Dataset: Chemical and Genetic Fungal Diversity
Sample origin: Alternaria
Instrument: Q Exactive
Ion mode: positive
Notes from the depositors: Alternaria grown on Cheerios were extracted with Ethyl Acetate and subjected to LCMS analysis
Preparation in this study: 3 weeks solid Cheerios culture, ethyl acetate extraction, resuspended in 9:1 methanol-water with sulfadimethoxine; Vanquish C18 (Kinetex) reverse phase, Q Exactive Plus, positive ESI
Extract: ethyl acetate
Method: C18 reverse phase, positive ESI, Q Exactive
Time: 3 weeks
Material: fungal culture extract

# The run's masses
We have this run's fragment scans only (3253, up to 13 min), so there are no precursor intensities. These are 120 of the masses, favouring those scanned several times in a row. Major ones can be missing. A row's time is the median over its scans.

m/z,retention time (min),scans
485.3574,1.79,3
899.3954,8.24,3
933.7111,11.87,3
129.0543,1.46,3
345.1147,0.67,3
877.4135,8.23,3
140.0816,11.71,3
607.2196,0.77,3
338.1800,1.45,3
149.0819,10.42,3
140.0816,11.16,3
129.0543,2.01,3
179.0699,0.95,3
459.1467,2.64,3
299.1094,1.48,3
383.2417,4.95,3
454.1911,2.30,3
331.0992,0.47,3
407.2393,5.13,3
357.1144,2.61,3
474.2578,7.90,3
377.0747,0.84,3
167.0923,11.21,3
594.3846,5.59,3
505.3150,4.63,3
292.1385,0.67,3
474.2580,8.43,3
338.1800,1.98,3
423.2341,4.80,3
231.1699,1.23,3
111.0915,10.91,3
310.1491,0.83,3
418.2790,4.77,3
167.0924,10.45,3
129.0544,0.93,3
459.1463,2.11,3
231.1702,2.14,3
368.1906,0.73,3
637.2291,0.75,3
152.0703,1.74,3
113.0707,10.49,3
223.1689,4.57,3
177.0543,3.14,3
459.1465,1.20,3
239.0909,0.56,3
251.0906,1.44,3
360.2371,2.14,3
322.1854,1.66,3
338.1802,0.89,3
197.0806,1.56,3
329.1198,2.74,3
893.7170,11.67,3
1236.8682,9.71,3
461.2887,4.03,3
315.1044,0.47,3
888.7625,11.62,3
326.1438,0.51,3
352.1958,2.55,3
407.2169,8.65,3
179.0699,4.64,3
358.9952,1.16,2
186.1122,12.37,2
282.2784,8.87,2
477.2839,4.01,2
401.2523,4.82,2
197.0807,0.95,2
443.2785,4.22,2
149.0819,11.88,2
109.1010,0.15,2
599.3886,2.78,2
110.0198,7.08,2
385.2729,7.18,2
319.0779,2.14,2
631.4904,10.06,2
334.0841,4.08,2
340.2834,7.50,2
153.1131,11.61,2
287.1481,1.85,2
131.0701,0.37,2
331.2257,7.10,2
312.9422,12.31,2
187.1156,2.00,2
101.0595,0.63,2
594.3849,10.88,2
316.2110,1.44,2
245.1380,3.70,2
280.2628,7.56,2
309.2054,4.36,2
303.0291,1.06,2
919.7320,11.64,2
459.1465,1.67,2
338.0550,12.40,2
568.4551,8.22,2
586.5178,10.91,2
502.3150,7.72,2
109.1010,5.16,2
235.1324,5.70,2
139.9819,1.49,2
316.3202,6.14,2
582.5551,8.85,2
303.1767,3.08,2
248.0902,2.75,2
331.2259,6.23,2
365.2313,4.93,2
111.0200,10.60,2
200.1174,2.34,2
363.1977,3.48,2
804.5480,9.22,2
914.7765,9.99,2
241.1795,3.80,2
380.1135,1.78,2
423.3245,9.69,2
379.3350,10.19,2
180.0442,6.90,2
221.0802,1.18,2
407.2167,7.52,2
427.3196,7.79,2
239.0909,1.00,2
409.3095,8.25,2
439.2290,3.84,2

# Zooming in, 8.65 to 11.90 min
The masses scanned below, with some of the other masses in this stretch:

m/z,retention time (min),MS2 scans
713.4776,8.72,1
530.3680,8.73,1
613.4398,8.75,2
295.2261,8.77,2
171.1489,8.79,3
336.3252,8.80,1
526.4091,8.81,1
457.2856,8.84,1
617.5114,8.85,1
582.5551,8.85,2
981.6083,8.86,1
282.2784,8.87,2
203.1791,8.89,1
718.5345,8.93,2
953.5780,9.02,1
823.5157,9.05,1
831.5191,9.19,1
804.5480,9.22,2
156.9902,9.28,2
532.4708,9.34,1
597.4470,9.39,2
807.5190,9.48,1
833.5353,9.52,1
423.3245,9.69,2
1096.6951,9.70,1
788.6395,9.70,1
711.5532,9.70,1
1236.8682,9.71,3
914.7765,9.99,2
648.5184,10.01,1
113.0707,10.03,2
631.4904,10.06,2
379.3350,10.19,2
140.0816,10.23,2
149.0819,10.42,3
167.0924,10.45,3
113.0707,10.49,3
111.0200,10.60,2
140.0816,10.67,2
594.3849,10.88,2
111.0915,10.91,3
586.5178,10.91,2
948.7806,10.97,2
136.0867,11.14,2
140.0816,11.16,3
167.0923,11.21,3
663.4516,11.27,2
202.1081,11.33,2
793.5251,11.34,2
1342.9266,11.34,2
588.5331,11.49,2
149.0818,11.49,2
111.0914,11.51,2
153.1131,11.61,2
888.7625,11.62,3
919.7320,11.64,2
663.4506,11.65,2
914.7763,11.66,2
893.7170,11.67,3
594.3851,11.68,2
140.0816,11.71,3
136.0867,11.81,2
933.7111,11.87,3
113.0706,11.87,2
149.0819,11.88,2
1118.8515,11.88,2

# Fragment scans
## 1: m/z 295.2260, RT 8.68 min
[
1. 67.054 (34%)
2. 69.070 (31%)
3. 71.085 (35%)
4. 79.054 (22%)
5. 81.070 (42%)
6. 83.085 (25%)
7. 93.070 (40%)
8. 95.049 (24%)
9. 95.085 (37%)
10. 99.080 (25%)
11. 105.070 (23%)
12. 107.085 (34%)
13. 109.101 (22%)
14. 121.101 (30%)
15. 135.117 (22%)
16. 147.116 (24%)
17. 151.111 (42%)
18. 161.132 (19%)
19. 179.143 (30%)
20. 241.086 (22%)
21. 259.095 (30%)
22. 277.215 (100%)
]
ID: A weak lead: FA 18:3;O, C18H30O3, [M+H]+.
Peak assignments:
- 67.054 C5H7+
- 69.070 C5H9+
- 71.085 C5H11+
- 79.054 C6H7+
- 81.070 C6H9+
- 83.085 C6H11+
- 93.070 C7H9+
- 95.049 C6H7O+
- 95.085 C7H11+
- 99.080 C6H11O+ (loss of C12H20O2)
- 105.070 C8H9+ (loss of C10H22O3)
- 107.085 C8H11+ (loss of C10H20O3)
- 109.101 C8H13+ (loss of C10H18O3)
- 135.117 C10H15+ (loss of C8H16O3)
- 147.116 C11H15+ (loss of C7H16O3)
- 151.111 C10H15O+ (loss of C8H16O2)
- 161.132 C12H17+ (loss of C6H14O3)
- 179.143 C12H19O+ (loss of C6H12O2)
- 277.215 C18H29O2+ (loss of H2O)

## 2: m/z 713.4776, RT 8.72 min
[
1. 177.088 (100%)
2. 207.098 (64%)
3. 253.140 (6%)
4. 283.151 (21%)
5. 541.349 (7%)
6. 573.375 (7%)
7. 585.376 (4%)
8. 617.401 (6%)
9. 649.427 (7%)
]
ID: Unassigned.

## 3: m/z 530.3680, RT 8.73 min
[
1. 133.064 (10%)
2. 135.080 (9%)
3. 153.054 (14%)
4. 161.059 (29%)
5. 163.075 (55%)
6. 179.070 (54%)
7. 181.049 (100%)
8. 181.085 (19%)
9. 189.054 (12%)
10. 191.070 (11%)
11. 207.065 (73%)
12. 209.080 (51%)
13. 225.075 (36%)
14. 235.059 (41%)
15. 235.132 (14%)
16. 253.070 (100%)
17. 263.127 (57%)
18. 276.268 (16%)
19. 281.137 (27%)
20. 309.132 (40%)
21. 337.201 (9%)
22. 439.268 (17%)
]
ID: Likely formula C28H48O8 ([M+NH4]+, ion C28H52NO8+).
Peak assignments:
- 133.064 C9H9O+
- 135.080 C9H11O+
- 153.054 C8H9O3+
- 161.059 C10H9O2+
- 163.075 C10H11O2+
- 179.070 C10H11O3+
- 181.049 C9H9O4+
- 181.085 C10H13O3+
- 189.054 C11H9O3+
- 191.070 C11H11O3+
- 207.065 C11H11O4+
- 209.080 C11H13O4+
- 225.075 C11H13O5+
- 235.059 C12H11O5+
- 235.132 C14H19O3+
- 253.070 C12H13O6+
- 263.127 C15H19O4+
- 276.268 C19H34N+
- 281.137 C15H21O5+

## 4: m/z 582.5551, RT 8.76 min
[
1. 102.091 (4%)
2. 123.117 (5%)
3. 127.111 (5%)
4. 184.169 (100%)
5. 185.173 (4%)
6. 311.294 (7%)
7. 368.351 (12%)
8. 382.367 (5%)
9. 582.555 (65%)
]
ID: Ion formula probably C35H72N3O3+. This scan alone may not settle the call.
Peak assignments:
- 102.091 C5H12NO+
- 123.117 C9H15+
- 127.111 C8H15O+
- 184.169 C11H22NO+
- 311.294 C20H39O2+
- 368.351 C23H46NO2+
- 382.367 C24H48NO2+
- 582.555 C35H72N3O3+ precursor

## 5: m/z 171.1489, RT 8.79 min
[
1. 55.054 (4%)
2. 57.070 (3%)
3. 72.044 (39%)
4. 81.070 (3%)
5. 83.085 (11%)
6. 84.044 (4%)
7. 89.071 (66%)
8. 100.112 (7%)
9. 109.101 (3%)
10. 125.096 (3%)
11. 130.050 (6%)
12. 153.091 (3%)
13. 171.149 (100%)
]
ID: [M+H]+ of C9H18N2O; best candidate, uncertain: 3-Cyclohexyl-1,1-dimethylurea, CN(C)C(=O)NC1CCCCC1.
Ranked candidates for C9H18N2O [M+H]+:
- 0.63 3-Cyclohexyl-1,1-dimethylurea, CN(C)C(=O)NC1CCCCC1
- 0.37 other
Peak assignments:
- 55.054 C4H7+ (loss of C5H12N2O)
- 57.070 C4H9+ (loss of C5H10N2O)
- 72.044 C3H6NO+ (loss of C6H13N)
- 81.070 C6H9+ (loss of C3H10N2O)
- 83.085 C6H11+ (loss of C3H8N2O)
- 84.044 C4H6NO+ (loss of C5H13N)
- 89.071 C3H9N2O+ (loss of C6H10)
- 100.112 C6H14N+ (loss of C3H5NO)
- 109.101 C8H13+ (loss of CH6N2O)
- 125.096 C8H13O+ (loss of CH6N2)
- 171.149 C9H19N2O+ precursor

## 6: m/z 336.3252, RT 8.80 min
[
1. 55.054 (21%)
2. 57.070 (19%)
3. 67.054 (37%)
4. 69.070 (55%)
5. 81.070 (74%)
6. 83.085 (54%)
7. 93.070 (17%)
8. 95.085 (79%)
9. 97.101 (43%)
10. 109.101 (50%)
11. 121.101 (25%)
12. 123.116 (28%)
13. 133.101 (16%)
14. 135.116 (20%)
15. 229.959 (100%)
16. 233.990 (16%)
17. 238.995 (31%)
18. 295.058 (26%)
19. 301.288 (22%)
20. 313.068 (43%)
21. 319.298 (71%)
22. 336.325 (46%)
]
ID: Ion formula C22H42NO+; adduct and structure open.
Peak assignments:
- 55.054 C4H7+
- 57.070 C4H9+
- 67.054 C5H7+
- 69.070 C5H9+
- 81.070 C6H9+
- 83.085 C6H11+
- 93.070 C7H9+
- 95.085 C7H11+
- 97.101 C7H13+
- 109.101 C8H13+
- 123.116 C9H15+
- 133.101 C10H13+
- 135.116 C10H15+
- 301.288 C22H37+ (loss of H2O + NH3)
- 319.298 C22H39O+ (loss of NH3)
- 336.325 C22H42NO+ precursor

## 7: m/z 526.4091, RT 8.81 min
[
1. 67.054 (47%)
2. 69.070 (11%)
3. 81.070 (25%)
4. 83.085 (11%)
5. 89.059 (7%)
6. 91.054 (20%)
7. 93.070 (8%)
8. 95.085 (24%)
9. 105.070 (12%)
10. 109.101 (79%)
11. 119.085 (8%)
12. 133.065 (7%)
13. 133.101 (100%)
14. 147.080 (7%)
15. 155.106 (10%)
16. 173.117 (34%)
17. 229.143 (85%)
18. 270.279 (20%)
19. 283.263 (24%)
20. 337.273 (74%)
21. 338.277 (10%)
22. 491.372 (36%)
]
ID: Ion formula C30H56NO6+; adduct and structure open.
Peak assignments:
- 67.054 C5H7+
- 69.070 C5H9+
- 81.070 C6H9+
- 83.085 C6H11+
- 91.054 C7H7+
- 93.070 C7H9+
- 95.085 C7H11+
- 105.070 C8H9+
- 109.101 C8H13+
- 119.085 C9H11+
- 133.065 C9H9O+
- 133.101 C10H13+
- 147.080 C10H11O+
- 155.106 C9H15O2+
- 173.117 C9H17O3+
- 229.143 C12H21O4+
- 270.279 C17H36NO+
- 283.263 C18H35O2+
- 337.273 C21H37O3+ (loss of C9H19NO3)
- 491.372 C30H51O5+ (loss of H2O + NH3)

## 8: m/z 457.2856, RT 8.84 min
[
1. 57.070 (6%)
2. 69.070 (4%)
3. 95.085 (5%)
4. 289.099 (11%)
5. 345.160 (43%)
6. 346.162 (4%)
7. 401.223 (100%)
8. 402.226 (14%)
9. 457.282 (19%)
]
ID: Ion formula probably C28H42O3P+. This scan alone may not settle the call.
Ranked candidates for C28H41O3P [M+H]+:
- 0.17 CC(C)(C)c1cc(C(C)(C)C)c2op(O)oc3c(C(C)(C)C)cc(C(C)(C)C)cc3c2c1
- 0.83 other
Peak assignments:
- 57.070 C4H9+
- 69.070 C5H9+
- 95.085 C7H11+
- 289.099 C16H18O3P+ (loss of C12H24)
- 345.160 C20H26O3P+ (loss of C8H16)
- 401.223 C24H34O3P+ (loss of C4H8)
- 457.282 C28H42O3P+ precursor

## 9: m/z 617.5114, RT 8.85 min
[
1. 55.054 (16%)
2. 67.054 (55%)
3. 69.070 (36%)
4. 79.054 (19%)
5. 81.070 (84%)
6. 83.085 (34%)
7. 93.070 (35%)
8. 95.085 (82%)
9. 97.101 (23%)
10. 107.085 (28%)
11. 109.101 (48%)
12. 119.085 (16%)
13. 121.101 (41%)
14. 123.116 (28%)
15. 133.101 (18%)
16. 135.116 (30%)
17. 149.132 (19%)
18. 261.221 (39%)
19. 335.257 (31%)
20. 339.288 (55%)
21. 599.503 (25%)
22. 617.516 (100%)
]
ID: Ion formula probably C39H69O5+.
Peak assignments:
- 55.054 C4H7+
- 67.054 C5H7+
- 69.070 C5H9+
- 79.054 C6H7+
- 81.070 C6H9+
- 83.085 C6H11+
- 93.070 C7H9+
- 95.085 C7H11+
- 97.101 C7H13+
- 107.085 C8H11+
- 109.101 C8H13+
- 119.085 C9H11+
- 123.116 C9H15+
- 133.101 C10H13+
- 135.116 C10H15+
- 149.132 C11H17+
- 261.221 C18H29O+
- 335.257 C21H35O3+
- 339.288 C21H39O3+
- 599.503 C39H67O4+ (loss of H2O)
- 617.516 C39H69O5+ precursor

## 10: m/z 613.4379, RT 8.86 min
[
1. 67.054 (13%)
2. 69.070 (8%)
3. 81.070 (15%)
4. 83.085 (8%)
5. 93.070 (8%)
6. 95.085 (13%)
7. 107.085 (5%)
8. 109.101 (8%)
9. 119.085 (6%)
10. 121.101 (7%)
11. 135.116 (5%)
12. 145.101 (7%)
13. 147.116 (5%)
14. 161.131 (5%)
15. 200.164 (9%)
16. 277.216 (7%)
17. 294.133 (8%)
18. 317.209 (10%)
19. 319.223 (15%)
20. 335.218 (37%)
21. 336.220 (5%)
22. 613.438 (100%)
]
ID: Low-mass fragments fit 145.101 C11H13+, 135.116 C10H15+, 119.085 C9H11+, 109.101 C8H13+, 107.085 C8H11+, 95.085 C7H11+, 93.070 C7H9+, 83.085 C6H11+, 81.070 C6H9+, 69.070 C5H9+, 67.054 C5H7+.

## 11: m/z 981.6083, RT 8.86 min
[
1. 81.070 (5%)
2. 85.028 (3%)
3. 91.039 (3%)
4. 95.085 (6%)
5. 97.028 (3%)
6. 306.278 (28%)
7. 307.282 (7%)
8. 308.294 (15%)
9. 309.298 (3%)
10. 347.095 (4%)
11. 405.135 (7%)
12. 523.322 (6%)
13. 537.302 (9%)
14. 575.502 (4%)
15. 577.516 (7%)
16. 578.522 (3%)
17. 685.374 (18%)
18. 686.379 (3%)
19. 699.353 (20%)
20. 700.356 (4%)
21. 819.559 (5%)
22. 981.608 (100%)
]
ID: Low-mass fragments fit 97.028 C5H5O2+, 95.085 C7H11+, 91.039 C3H7O3+, 85.028 C4H5O2+, 81.070 C6H9+.

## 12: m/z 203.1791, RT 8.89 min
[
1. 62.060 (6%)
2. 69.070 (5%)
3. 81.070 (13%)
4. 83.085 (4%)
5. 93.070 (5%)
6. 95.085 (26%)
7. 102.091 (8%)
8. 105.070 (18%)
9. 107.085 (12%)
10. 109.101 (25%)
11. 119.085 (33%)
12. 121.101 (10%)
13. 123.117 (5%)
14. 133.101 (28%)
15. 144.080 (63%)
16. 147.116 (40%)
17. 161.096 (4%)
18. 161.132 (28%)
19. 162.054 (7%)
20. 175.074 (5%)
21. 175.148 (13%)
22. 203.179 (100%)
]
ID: Ion formula C15H23+; adduct and structure open.
Peak assignments:
- 69.070 C5H9+ (loss of C10H14)
- 81.070 C6H9+ (loss of C9H14)
- 83.085 C6H11+ (loss of C9H12)
- 93.070 C7H9+ (loss of C8H14)
- 95.085 C7H11+ (loss of C8H12)
- 105.070 C8H9+ (loss of C7H14)
- 107.085 C8H11+ (loss of C7H12)
- 109.101 C8H13+ (loss of C7H10)
- 119.085 C9H11+ (loss of C6H12)
- 123.117 C9H15+ (loss of C6H8)
- 133.101 C10H13+ (loss of C5H10)
- 147.116 C11H15+ (loss of C4H8)
- 161.132 C12H17+ (loss of C3H6)
- 175.148 C13H19+ (loss of C2H4)
- 203.179 C15H23+ precursor

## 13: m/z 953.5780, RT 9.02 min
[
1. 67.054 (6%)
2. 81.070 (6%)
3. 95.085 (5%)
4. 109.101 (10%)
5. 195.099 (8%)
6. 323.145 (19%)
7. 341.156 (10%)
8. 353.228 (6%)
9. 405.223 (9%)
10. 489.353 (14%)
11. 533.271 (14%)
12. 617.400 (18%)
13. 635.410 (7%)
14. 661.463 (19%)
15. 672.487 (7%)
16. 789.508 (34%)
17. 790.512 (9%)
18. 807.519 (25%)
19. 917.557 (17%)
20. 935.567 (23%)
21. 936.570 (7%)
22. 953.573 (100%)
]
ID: Precursor loses H2O to 935.567, 2 H2O to 917.557, C6H10O4 to 807.519. Low-mass fragments fit 109.101 C8H13+, 95.085 C7H11+, 81.070 C6H9+, 67.054 C5H7+.

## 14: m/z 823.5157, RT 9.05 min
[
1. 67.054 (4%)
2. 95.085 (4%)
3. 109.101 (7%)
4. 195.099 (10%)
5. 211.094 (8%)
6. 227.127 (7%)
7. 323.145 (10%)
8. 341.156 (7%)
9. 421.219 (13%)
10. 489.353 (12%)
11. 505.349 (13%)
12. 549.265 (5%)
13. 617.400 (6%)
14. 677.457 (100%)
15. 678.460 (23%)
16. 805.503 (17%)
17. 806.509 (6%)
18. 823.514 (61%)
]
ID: Precursor loses C6H10O4 to 677.457. Low-mass fragments fit 109.101 C8H13+.

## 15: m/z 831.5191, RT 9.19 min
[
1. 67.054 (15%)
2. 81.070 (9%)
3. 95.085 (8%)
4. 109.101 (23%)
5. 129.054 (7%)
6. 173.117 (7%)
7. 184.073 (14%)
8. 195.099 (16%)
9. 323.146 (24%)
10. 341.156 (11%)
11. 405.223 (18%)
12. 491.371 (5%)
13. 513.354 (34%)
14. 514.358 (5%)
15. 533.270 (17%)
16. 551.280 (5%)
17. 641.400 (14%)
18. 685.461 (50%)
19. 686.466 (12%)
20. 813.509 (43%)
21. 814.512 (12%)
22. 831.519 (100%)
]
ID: Precursor loses H2O to 813.509, C6H10O4 to 685.461. Low-mass fragments fit 173.117 C9H17O3+, 129.054 C6H9O3+, 109.101 C8H13+, 95.085 C7H11+, 81.070 C6H9+, 67.054 C5H7+.

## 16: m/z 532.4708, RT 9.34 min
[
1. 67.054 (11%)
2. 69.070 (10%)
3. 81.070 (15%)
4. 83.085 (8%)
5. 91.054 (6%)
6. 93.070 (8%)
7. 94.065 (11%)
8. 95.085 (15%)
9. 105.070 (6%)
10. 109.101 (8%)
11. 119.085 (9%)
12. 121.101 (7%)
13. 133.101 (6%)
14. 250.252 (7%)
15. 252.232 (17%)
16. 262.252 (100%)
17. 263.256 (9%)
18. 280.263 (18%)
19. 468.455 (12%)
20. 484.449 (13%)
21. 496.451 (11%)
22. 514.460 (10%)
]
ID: A weak lead: Cer 34:4;O2, C34H61NO3, [M+H]+.
Peak assignments:
- 67.054 C5H7+
- 69.070 C5H9+
- 81.070 C6H9+
- 83.085 C6H11+
- 91.054 C7H7+
- 93.070 C7H9+
- 94.065 C6H8N+
- 95.085 C7H11+
- 105.070 C8H9+
- 109.101 C8H13+
- 119.085 C9H11+
- 133.101 C10H13+
- 250.252 C17H32N+
- 252.232 C16H30NO+
- 262.252 C18H32N+
- 280.263 C18H34NO+
- 468.455 C33H58N+ (loss of CH2O2 + H2O)
- 484.449 C33H58NO+ (loss of CH4O2)
- 496.451 C34H58NO+ (loss of 2 H2O)
- 514.460 C34H60NO2+ (loss of H2O)

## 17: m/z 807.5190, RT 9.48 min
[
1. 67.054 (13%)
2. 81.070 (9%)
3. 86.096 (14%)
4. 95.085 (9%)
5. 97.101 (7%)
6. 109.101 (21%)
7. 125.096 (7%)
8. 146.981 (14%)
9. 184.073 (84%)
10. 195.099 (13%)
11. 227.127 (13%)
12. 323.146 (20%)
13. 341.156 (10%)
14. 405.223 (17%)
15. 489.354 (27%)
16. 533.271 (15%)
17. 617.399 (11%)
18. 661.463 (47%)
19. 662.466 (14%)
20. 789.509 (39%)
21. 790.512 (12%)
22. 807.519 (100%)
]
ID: Precursor loses H2O to 789.509, C6H10O4 to 661.463. Low-mass fragments fit 125.096 C8H13O+, 109.101 C8H13+, 97.101 C7H13+, 95.085 C7H11+, 86.096 C5H12N+, 81.070 C6H9+, 67.054 C5H7+.

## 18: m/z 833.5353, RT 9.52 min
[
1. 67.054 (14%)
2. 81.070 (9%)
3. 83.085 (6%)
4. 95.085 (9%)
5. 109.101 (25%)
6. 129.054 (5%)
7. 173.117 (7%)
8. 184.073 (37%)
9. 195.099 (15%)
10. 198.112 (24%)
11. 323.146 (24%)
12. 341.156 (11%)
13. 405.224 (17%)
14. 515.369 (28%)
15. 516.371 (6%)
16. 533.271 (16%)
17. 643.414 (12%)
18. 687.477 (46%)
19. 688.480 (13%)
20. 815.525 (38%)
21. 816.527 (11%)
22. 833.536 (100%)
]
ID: Precursor loses H2O to 815.525, C6H10O4 to 687.477. Low-mass fragments fit 173.117 C9H17O3+, 129.054 C6H9O3+, 109.101 C8H13+, 95.085 C7H11+, 83.085 C6H11+, 81.070 C6H9+, 67.054 C5H7+.

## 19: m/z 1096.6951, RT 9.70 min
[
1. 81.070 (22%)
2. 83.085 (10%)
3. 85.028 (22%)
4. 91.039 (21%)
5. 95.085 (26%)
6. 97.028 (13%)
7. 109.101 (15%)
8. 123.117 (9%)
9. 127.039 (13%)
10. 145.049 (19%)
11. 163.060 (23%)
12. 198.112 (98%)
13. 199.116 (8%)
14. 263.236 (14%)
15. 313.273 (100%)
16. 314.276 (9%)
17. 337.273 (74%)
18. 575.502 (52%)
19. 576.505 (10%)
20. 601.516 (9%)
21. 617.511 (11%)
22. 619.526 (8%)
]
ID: Low-mass fragments fit 163.060 C6H11O5+, 145.049 C6H9O4+, 127.039 C6H7O3+, 123.117 C9H15+, 109.101 C8H13+, 97.028 C5H5O2+, 95.085 C7H11+, 91.039 C3H7O3+, 85.028 C4H5O2+, 83.085 C6H11+, 81.070 C6H9+. Commonly read as 163.060 (hexose oxonium), though other structures fit.

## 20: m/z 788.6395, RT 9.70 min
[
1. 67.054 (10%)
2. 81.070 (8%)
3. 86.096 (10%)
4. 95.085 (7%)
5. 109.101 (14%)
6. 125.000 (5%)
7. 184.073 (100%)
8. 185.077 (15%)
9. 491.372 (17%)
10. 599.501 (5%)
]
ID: Low-mass fragments fit 109.101 C8H13+, 95.085 C7H11+, 86.096 C5H12N+, 81.070 C6H9+, 67.054 C5H7+.

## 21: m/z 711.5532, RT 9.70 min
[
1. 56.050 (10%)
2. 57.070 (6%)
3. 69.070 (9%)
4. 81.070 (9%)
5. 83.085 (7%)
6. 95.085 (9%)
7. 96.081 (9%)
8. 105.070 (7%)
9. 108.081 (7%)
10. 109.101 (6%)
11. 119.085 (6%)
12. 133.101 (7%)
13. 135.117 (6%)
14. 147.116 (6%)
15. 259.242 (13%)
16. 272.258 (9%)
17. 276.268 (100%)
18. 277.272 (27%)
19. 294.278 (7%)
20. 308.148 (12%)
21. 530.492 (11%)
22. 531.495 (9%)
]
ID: Ion formula probably C40H75N2O8+. This scan alone may not settle the call.
Peak assignments:
- 56.050 C3H6N+
- 57.070 C4H9+
- 69.070 C5H9+
- 81.070 C6H9+
- 83.085 C6H11+
- 95.085 C7H11+
- 96.081 C6H10N+
- 105.070 C8H9+
- 108.081 C7H10N+
- 109.101 C8H13+
- 119.085 C9H11+
- 133.101 C10H13+
- 135.117 C10H15+
- 147.116 C11H15+
- 259.242 C19H31+
- 272.258 C16H34NO2+
- 276.268 C19H34N+
- 294.278 C19H36NO+
- 308.148 C16H22NO5+
- 530.492 C35H64NO2+ (loss of C5H11NO6)

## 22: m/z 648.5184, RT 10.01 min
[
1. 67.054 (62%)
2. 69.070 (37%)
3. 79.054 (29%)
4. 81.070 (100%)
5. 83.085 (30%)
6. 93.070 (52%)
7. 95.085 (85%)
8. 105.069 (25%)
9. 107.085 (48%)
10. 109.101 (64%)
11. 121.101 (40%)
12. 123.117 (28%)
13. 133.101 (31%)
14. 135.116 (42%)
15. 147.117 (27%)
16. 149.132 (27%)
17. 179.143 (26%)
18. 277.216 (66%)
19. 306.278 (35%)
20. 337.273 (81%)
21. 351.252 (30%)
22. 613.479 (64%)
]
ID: Ion formula C39H70NO6+; adduct and structure open.
Peak assignments:
- 67.054 C5H7+
- 69.070 C5H9+
- 79.054 C6H7+
- 81.070 C6H9+
- 83.085 C6H11+
- 93.070 C7H9+
- 95.085 C7H11+
- 105.069 C8H9+
- 107.085 C8H11+
- 109.101 C8H13+
- 123.117 C9H15+
- 133.101 C10H13+
- 135.116 C10H15+
- 147.117 C11H15+
- 149.132 C11H17+
- 179.143 C12H19O+
- 277.216 C18H29O2+
- 306.278 C20H36NO+
- 337.273 C21H37O3+
- 351.252 C21H35O4+
- 613.479 C39H65O5+ (loss of H2O + NH3)

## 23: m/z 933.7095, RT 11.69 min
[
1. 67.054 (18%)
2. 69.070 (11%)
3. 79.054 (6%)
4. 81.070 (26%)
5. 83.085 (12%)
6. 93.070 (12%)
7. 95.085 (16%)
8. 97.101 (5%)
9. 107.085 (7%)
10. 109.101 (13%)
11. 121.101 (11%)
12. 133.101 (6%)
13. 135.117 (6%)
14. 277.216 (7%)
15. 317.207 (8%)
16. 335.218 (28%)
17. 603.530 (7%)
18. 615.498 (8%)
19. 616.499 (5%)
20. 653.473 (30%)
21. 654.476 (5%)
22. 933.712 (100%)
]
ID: Ion formula probably C57H98NaO8+.
Peak assignments:
- 67.054 C5H7+
- 69.070 C5H9+
- 79.054 C6H7+
- 81.070 C6H9+
- 83.085 C6H11+
- 93.070 C7H9+
- 95.085 C7H11+
- 97.101 C7H13+
- 107.085 C8H11+
- 109.101 C8H13+
- 133.101 C10H13+
- 135.117 C10H15+
- 277.216 C18H29O2+
- 317.207 C18H30NaO3+
- 335.218 C18H32NaO4+
- 603.530 C37H72NaO4+
- 615.498 C39H67O5+
- 653.473 C39H66NaO6+
- 933.712 C57H98NaO8+ precursor

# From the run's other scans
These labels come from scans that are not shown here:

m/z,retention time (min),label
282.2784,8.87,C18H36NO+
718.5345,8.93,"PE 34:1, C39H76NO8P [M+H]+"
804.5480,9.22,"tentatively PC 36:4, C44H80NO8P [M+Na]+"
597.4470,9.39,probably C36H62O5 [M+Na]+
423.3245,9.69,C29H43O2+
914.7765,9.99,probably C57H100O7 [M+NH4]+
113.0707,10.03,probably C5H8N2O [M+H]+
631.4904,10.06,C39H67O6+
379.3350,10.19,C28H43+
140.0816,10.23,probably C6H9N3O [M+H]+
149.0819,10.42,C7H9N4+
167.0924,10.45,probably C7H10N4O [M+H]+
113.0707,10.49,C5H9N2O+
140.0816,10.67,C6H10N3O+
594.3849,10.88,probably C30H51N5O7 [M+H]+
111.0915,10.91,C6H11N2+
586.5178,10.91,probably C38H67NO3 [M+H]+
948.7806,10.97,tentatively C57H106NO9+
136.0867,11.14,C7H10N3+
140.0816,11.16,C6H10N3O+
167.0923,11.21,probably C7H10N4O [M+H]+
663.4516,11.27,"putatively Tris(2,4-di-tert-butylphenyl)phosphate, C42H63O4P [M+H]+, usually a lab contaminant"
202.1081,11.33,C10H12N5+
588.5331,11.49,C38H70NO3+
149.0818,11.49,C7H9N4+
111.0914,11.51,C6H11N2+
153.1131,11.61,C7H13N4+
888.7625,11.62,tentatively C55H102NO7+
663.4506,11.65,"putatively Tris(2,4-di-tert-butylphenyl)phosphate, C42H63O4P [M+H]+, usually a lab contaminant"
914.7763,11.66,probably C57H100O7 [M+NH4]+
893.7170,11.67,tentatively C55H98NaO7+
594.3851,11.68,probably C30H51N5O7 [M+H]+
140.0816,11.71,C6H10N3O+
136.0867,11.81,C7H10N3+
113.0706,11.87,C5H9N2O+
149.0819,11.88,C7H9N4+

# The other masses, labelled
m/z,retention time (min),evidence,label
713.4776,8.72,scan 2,no label
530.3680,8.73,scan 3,probably C28H48O8 [M+NH4]+
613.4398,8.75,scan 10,no label
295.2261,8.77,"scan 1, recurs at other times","tentatively FA 18:3;O, C18H30O3 [M+H]+ (perhaps background, or a peak's tail)"
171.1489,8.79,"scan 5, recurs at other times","tentatively 3-Cyclohexyl-1,1-dimethylurea, C9H18N2O [M+H]+ (perhaps background, or a peak's tail)"
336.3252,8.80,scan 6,C22H42NO+
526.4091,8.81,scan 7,C30H56NO6+
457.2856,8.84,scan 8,tentatively C28H42O3P+
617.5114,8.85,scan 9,tentatively C39H69O5+
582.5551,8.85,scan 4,tentatively C35H72N3O3+
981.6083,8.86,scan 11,no label
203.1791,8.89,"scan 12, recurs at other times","C15H23+ (perhaps background, or a peak's tail)"
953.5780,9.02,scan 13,no label
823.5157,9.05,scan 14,no label
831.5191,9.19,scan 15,no label
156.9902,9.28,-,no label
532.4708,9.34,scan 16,"tentatively Cer 34:4;O2, C34H61NO3 [M+H]+"
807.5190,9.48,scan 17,no label
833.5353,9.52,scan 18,no label
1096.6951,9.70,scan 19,no label
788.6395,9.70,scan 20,no label
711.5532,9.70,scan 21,tentatively C40H75N2O8+
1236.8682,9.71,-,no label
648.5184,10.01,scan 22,C39H70NO6+
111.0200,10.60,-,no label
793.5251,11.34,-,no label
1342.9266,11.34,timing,"probably [2M+NH4]+ of the molecule that gives 663.4516 (putatively Tris(2,4-di-tert-butylphenyl)phosphate), usually a lab contaminant"
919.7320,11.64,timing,probably [M+Na]+ of the molecule that gives 914.7763 (C57H100O7)
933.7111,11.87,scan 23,tentatively C57H98NaO8+
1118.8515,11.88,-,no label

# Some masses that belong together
- At 11.27 min, 2 masses probably come from one molecule, putatively Tris(2,4-di-tert-butylphenyl)phosphate (C42H63O4P), usually a lab contaminant: 663.4516 [M+H]+ and 1342.9266 [2M+NH4]+.
- At 11.66 min, 2 masses probably come from one molecule, C57H100O7: 914.7763 [M+NH4]+ and 919.7320 [M+Na]+.